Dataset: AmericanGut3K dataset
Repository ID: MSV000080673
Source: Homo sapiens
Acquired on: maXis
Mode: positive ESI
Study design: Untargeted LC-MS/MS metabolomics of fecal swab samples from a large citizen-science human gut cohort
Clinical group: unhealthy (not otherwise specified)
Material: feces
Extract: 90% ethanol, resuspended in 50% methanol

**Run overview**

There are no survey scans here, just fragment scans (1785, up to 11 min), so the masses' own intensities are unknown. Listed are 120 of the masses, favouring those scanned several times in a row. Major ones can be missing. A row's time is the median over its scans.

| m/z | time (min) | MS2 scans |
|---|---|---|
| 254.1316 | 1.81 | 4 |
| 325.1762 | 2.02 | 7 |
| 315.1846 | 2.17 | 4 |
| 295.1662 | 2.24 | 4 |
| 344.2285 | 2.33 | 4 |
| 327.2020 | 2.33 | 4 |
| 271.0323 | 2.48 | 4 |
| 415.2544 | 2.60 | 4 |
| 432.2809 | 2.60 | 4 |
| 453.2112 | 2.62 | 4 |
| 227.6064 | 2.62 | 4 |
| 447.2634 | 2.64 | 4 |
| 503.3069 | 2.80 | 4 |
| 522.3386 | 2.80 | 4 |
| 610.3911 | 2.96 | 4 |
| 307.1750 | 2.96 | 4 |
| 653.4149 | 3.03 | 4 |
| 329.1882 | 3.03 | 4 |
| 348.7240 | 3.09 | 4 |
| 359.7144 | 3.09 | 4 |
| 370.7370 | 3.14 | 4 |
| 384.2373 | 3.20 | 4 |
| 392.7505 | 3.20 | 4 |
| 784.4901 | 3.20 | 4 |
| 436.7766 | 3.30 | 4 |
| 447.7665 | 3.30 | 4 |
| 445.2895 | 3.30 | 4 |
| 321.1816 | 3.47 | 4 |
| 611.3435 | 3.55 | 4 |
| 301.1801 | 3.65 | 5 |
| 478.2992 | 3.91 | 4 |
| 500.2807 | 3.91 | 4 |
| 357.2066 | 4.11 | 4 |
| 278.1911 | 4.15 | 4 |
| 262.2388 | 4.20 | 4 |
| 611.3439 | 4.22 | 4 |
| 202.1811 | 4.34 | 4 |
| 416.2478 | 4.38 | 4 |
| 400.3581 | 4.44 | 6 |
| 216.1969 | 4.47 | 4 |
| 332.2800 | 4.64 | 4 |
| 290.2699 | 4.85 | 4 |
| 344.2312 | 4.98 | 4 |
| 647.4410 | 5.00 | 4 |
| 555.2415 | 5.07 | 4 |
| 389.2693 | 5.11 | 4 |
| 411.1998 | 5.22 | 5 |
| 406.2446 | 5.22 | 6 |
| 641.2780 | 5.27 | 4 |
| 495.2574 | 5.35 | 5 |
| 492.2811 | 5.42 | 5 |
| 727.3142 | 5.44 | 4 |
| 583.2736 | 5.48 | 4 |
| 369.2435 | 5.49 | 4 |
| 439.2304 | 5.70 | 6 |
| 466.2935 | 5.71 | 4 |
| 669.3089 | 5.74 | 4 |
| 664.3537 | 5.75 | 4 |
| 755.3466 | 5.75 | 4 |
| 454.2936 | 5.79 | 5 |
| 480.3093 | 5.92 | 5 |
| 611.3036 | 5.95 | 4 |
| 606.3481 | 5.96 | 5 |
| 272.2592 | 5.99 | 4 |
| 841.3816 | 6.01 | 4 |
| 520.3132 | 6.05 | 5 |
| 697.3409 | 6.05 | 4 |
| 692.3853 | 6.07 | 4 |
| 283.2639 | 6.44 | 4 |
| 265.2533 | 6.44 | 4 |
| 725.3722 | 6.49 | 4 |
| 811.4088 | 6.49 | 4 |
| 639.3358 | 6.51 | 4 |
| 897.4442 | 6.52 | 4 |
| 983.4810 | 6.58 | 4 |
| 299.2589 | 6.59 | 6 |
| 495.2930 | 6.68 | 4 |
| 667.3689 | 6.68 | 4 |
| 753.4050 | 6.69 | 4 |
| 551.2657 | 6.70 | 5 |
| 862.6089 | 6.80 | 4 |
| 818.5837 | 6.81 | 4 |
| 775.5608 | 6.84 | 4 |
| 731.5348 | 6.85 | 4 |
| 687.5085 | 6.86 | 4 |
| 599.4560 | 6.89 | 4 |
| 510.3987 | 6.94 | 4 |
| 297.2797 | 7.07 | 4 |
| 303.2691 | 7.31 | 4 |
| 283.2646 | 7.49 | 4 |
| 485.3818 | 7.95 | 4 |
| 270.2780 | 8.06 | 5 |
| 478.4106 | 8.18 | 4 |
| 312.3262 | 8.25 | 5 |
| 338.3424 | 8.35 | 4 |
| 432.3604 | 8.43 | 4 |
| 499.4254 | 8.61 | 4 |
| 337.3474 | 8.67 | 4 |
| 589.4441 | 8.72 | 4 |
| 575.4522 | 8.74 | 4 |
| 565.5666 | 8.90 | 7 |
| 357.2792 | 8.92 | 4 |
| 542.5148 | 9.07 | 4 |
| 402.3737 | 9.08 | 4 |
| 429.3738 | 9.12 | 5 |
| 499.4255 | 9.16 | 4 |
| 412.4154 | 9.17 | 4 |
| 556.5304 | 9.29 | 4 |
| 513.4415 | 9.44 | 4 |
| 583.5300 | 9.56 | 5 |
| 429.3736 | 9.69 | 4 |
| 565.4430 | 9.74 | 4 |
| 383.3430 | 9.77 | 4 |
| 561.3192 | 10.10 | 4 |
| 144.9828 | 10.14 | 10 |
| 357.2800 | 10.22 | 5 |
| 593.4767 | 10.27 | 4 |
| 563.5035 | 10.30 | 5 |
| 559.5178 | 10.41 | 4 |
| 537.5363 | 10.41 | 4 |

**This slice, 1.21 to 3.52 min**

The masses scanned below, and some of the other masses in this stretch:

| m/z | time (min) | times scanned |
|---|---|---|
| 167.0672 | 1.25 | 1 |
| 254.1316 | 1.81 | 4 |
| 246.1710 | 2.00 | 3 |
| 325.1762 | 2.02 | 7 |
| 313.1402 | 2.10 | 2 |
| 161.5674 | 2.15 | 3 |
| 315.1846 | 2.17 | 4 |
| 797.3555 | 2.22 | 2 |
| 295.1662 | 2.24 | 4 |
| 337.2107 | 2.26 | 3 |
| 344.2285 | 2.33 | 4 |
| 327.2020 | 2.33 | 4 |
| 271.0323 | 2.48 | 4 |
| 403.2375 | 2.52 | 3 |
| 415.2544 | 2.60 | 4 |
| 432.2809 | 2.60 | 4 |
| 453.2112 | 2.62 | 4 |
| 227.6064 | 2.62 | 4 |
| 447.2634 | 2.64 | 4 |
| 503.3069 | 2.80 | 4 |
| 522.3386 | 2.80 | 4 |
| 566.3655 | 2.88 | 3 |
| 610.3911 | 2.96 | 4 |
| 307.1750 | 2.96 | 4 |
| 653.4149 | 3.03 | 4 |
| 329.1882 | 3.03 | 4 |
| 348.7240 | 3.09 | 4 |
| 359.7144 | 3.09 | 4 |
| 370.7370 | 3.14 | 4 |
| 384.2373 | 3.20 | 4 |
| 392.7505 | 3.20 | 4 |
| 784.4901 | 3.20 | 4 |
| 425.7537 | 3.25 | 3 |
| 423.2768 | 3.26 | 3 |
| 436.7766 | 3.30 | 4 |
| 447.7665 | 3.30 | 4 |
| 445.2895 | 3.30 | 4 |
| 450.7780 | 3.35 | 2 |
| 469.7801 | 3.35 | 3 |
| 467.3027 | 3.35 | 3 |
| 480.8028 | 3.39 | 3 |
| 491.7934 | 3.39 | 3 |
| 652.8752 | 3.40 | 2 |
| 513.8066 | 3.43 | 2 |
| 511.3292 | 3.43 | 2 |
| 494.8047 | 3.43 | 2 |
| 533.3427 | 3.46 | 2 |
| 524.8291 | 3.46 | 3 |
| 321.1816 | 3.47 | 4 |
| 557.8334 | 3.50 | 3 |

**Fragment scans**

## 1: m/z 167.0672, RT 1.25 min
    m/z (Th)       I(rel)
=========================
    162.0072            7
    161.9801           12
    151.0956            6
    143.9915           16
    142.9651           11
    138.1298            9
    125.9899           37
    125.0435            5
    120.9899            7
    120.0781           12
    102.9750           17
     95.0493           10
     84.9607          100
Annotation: Ion formula probably C7H12NaO3+. This ion alone may not settle the call. Much of the strong signal is not assigned to this ion.

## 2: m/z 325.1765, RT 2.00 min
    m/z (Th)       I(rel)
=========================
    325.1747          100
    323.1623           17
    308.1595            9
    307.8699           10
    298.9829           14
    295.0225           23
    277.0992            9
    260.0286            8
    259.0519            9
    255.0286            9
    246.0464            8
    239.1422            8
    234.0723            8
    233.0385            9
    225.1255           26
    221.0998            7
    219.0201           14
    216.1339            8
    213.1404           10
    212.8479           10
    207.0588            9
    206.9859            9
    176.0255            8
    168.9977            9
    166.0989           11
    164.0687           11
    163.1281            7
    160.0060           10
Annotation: Ion formula probably C16H25N2O5+. A better scan would help confirm this.

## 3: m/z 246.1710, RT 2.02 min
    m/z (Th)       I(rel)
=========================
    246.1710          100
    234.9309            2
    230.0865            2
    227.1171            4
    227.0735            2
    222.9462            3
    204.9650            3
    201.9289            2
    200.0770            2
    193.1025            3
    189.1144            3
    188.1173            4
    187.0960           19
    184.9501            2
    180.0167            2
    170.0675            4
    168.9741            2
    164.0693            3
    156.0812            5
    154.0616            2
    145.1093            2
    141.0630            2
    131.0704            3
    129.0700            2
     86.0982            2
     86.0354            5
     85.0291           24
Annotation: Ion formula probably C12H24NO4+.
Assigned peaks:
85.0291 C4H5O2+
129.0700 C10H9+
131.0704 C6H11O3+
187.0960 C9H15O4+ (loss of C3H9N)
246.1710 C12H24NO4+ (precursor)

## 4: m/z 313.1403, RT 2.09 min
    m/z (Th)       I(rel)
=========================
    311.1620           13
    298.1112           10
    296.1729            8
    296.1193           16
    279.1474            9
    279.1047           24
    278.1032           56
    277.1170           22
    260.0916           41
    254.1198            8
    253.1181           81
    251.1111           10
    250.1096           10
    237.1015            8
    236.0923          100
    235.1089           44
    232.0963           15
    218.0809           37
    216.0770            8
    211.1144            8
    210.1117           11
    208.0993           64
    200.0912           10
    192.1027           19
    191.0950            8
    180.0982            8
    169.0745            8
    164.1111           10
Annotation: Ion formula probably C14H21N2O6+. A better scan would help confirm this.
Assigned peaks:
192.1027 C11H14NO2+
200.0912 C9H14NO4+
210.1117 C11H16NO3+
218.0809 C12H12NO3+
232.0963 C13H14NO3+
236.0923 C12H14NO4+ (loss of C2H7NO2)
253.1181 C12H17N2O4+ (loss of C2H4O2)
260.0916 C14H14NO4+ (loss of 2 H2O + NH3)
277.1170 C14H17N2O4+ (loss of 2 H2O)
278.1032 C14H16NO5+ (loss of H2O + NH3)

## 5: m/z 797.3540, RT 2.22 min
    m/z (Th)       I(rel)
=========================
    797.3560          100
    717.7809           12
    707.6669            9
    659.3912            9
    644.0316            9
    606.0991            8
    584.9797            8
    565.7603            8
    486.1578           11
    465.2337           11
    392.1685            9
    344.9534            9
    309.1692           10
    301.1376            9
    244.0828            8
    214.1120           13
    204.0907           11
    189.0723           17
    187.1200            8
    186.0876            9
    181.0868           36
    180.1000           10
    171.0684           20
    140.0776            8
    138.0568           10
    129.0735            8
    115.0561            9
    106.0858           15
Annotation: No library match. Formula: undetermined. Low-mass fragments fit 106.0858 C4H12NO2+.

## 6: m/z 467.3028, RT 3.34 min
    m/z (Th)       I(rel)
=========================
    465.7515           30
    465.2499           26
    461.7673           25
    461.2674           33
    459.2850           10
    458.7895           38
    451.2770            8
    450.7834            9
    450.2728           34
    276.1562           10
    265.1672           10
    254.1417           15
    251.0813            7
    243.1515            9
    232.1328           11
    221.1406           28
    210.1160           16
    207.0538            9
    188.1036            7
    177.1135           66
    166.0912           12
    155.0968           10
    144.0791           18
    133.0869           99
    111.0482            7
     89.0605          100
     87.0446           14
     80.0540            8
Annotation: Ion formula probably C26H43O7+. A better scan would help confirm this.

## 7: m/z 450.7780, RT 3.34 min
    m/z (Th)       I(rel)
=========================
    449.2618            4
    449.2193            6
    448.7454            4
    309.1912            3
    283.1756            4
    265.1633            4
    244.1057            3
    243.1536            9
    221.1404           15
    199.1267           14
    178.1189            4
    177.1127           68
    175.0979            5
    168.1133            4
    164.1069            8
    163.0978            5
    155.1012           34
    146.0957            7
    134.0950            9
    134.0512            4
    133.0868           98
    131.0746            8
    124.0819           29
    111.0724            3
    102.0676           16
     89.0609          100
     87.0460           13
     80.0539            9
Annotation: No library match. Formula: undetermined. Low-mass fragments fit 164.1069 C10H14NO+, 146.0957 C10H12N+.

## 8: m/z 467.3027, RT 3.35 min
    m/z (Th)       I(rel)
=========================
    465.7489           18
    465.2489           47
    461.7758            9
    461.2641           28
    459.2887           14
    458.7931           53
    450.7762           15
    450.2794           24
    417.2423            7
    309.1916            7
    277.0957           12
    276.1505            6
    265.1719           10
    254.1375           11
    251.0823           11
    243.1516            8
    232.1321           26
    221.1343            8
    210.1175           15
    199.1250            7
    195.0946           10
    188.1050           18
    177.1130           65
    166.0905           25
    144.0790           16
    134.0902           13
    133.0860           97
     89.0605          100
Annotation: Ion formula probably C26H43O7+. A better scan would help confirm this.

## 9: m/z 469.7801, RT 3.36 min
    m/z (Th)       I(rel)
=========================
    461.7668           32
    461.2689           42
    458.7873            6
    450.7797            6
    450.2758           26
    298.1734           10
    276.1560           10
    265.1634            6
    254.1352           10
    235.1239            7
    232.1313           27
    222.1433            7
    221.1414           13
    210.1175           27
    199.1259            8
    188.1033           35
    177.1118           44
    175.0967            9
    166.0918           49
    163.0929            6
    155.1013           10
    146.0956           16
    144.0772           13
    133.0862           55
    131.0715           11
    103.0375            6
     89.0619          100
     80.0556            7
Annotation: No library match. Formula: undetermined. Low-mass fragments fit 146.0956 C10H12N+, 133.0862 C6H13O3+. Commonly read as 133.0862 (polyethylene glycol unit), though other structures fit.

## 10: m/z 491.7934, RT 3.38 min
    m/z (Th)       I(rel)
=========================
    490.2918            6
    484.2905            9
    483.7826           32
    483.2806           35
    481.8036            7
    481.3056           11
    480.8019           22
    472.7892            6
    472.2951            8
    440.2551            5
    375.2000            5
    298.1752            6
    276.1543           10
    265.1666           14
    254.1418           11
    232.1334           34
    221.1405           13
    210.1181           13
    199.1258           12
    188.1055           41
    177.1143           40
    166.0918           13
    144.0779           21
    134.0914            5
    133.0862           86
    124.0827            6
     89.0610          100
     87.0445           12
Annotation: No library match. Formula: undetermined. Low-mass fragments fit 133.0862 C6H13O3+, 87.0445 C4H7O2+. Commonly read as 133.0862 (polyethylene glycol unit), though other structures fit.

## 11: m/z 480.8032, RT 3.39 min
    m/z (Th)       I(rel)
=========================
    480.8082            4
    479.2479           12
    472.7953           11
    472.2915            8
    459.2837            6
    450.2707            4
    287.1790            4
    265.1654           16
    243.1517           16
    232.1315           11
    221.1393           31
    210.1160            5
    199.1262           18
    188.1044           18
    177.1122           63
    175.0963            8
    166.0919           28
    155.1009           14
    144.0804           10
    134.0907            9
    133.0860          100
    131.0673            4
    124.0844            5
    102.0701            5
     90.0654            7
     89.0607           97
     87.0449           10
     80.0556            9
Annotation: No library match. Formula: undetermined. Low-mass fragments fit 144.0804 C10H10N+, 133.0860 C6H13O3+, 87.0449 C4H7O2+. Commonly read as 133.0860 (polyethylene glycol unit), though other structures fit.

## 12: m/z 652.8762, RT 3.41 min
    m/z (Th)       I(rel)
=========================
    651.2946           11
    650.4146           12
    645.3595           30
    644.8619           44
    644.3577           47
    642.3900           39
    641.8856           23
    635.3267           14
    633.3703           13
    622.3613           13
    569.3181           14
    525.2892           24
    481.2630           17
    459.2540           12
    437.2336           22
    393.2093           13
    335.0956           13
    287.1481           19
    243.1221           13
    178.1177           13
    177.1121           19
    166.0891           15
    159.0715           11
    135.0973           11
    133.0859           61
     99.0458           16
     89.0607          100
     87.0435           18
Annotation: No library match. Formula: undetermined. Low-mass fragments fit 133.0859 C6H13O3+, 87.0435 C4H7O2+. Commonly read as 133.0859 (polyethylene glycol unit), though other structures fit.

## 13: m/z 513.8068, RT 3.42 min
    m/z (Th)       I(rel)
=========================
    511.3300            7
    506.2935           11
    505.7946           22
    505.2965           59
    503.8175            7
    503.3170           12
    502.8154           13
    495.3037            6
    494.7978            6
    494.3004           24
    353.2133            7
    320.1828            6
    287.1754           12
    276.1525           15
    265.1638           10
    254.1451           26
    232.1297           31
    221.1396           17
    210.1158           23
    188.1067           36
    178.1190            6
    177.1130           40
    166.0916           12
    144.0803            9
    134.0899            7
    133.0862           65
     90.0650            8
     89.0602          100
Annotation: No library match. Formula: undetermined. Low-mass fragments fit 144.0803 C10H10N+, 133.0862 C6H13O3+, 89.0602 C4H9O2+. Commonly read as 133.0862 (polyethylene glycol unit), 89.0602 (polyethylene glycol unit), though other structures fit.

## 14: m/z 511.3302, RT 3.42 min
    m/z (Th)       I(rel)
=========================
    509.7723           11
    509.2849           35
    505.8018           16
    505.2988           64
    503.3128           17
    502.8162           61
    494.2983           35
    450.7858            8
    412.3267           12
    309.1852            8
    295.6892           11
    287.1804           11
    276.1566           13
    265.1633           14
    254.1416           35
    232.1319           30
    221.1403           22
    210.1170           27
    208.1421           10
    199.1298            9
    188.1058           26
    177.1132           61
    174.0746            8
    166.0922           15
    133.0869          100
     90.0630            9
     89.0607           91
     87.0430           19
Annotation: Ion formula probably C28H47O8+. A better scan would help confirm this.

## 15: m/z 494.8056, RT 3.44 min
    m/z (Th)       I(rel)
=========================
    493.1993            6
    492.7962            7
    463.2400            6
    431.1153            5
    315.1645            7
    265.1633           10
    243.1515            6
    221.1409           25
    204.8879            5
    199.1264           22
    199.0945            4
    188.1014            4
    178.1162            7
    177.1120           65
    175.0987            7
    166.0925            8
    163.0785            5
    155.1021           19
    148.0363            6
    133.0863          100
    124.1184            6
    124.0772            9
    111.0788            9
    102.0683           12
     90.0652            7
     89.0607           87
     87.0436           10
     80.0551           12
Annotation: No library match. Formula: undetermined. Low-mass fragments fit 133.0863 C6H13O3+, 87.0436 C4H7O2+. Commonly read as 133.0863 (polyethylene glycol unit), though other structures fit.

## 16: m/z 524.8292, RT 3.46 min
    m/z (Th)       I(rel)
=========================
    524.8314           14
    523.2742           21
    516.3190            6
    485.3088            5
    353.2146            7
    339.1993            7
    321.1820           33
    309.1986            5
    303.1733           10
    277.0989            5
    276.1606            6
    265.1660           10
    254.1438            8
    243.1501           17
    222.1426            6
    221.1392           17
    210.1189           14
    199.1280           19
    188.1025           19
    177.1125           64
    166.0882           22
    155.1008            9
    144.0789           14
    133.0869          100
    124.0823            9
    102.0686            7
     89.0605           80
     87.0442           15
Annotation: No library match. Formula: undetermined. Low-mass fragments fit 89.0605 C4H9O2+, 87.0442 C4H7O2+. Commonly read as 89.0605 (polyethylene glycol unit), though other structures fit.

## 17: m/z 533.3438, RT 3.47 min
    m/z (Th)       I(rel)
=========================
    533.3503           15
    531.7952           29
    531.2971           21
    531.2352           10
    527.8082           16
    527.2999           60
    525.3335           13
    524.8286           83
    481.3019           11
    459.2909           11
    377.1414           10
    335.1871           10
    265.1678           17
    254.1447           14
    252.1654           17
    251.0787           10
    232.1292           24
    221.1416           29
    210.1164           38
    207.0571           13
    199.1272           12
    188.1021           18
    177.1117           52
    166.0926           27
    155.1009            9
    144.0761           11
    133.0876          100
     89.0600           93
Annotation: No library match. Formula: undetermined. Low-mass fragments fit 144.0761 C5H10N3O2+, 89.0600 C4H9O2+. Commonly read as 89.0600 (polyethylene glycol unit), though other structures fit.

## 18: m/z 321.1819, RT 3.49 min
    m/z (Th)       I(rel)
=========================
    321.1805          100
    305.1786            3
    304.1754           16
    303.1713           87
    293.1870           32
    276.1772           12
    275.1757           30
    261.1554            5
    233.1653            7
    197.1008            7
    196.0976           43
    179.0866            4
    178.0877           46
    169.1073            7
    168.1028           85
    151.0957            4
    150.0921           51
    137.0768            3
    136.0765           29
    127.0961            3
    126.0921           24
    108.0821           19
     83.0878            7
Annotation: Likely formula C17H24N2O4 ([M+H]+, ion C17H25N2O4+). A better scan would help confirm this.
Assigned peaks:
126.0921 C7H12NO+
150.0921 C9H12NO+
196.0976 C10H14NO3+
233.1653 C14H21N2O+ (loss of C3H4O3)
275.1757 C16H23N2O2+ (loss of CH2O2)
293.1870 C16H25N2O3+ (loss of CO)
303.1713 C17H23N2O3+ (loss of H2O)
321.1805 C17H25N2O4+ (precursor)

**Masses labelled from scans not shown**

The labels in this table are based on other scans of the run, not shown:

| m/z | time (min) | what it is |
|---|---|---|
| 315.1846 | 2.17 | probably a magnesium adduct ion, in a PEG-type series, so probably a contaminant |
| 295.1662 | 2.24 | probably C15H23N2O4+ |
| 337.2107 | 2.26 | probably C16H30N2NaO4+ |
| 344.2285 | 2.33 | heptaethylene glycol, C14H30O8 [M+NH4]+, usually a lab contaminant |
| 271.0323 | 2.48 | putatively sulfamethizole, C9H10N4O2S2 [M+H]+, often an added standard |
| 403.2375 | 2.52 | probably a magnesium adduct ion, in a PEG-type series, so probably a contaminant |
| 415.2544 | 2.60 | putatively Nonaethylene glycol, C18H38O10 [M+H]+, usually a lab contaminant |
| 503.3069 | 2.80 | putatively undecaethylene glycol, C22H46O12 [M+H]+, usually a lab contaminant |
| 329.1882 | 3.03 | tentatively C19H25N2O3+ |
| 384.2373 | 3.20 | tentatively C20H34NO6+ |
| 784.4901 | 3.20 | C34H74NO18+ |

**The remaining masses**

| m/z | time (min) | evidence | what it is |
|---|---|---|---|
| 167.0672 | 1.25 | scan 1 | tentatively C7H12NaO3+ (the spectrum may be mixed) |
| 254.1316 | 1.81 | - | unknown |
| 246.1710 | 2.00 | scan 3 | tentatively C12H24NO4+ |
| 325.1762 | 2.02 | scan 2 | tentatively C16H25N2O5+ |
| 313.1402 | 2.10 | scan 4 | tentatively C14H21N2O6+ |
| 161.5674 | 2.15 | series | likely a PEG-type polymer or detergent, in a series with steps of C2H4O |
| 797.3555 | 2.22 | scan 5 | unknown |
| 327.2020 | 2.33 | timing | probably [M+H]+ of the molecule that gives 344.2285 (heptaethylene glycol), usually a lab contaminant |
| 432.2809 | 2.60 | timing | probably [M+NH4]+ of the molecule that gives 415.2544 (putatively Nonaethylene glycol), usually a lab contaminant |
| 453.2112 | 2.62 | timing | probably [M+K]+ of the molecule that gives 415.2544 (putatively Nonaethylene glycol), usually a lab contaminant |
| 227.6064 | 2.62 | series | likely a PEG-type polymer or detergent, in a series with steps of C2H4O |
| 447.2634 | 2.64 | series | likely a PEG-type polymer or detergent, in a series with steps of C2H4O |
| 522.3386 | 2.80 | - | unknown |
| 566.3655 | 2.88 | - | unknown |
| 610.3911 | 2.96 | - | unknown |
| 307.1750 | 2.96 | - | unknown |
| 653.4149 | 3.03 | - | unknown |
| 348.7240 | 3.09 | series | likely a PEG-type polymer or detergent, in a series with steps of C2H4O |
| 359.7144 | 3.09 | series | likely a PEG-type polymer or detergent, in a series with steps of C2H4O |
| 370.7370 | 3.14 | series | likely a PEG-type polymer or detergent, in a series with steps of C2H4O |
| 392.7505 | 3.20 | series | likely a PEG-type polymer or detergent, in a series with steps of C2H4O |
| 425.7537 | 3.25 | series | likely a PEG-type polymer or detergent, in a series with steps of C2H4O |
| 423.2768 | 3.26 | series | likely a PEG-type polymer or detergent, in a series with steps of C2H4O |
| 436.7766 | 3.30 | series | likely a PEG-type polymer or detergent, in a series with steps of C2H4O |
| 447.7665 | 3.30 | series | likely a PEG-type polymer or detergent, in a series with steps of C2H4O |
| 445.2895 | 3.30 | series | likely a PEG-type polymer or detergent, in a series with steps of C2H4O |
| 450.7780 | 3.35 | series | likely a PEG-type polymer or detergent, in a series with steps of C2H4O |
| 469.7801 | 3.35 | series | likely a PEG-type polymer or detergent, in a series with steps of C2H4O |
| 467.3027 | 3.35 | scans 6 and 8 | tentatively C26H43O7+, in a PEG-type series, so probably a contaminant |
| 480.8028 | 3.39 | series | likely a PEG-type polymer or detergent, in a series with steps of C2H4O |
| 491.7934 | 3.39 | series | likely a PEG-type polymer or detergent, in a series with steps of C2H4O |
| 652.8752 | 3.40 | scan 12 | unknown |
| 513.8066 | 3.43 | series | likely a PEG-type polymer or detergent, in a series with steps of C2H4O |
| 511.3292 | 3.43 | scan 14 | tentatively C28H47O8+, in a PEG-type series, so probably a contaminant |
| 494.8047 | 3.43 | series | likely a PEG-type polymer or detergent, in a series with steps of C2H4O |
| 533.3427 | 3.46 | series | likely a PEG-type polymer or detergent, in a series with steps of C2H4O |
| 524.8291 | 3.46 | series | likely a PEG-type polymer or detergent, in a series with steps of C2H4O |
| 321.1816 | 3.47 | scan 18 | probably C17H24N2O4 [M+H]+ |
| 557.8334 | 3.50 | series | likely a PEG-type polymer or detergent, in a series with steps of C2H4O |

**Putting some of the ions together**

- At 2.33 min, 2 masses probably come from one molecule, heptaethylene glycol (C14H30O8), usually a lab contaminant: 344.2285 [M+NH4]+ and 327.2020 [M+H]+.
- At 2.60 min, 3 masses probably come from one molecule, putatively Nonaethylene glycol (C18H38O10), usually a lab contaminant: 415.2544 [M+H]+, 432.2809 [M+NH4]+ and 453.2112 [M+K]+.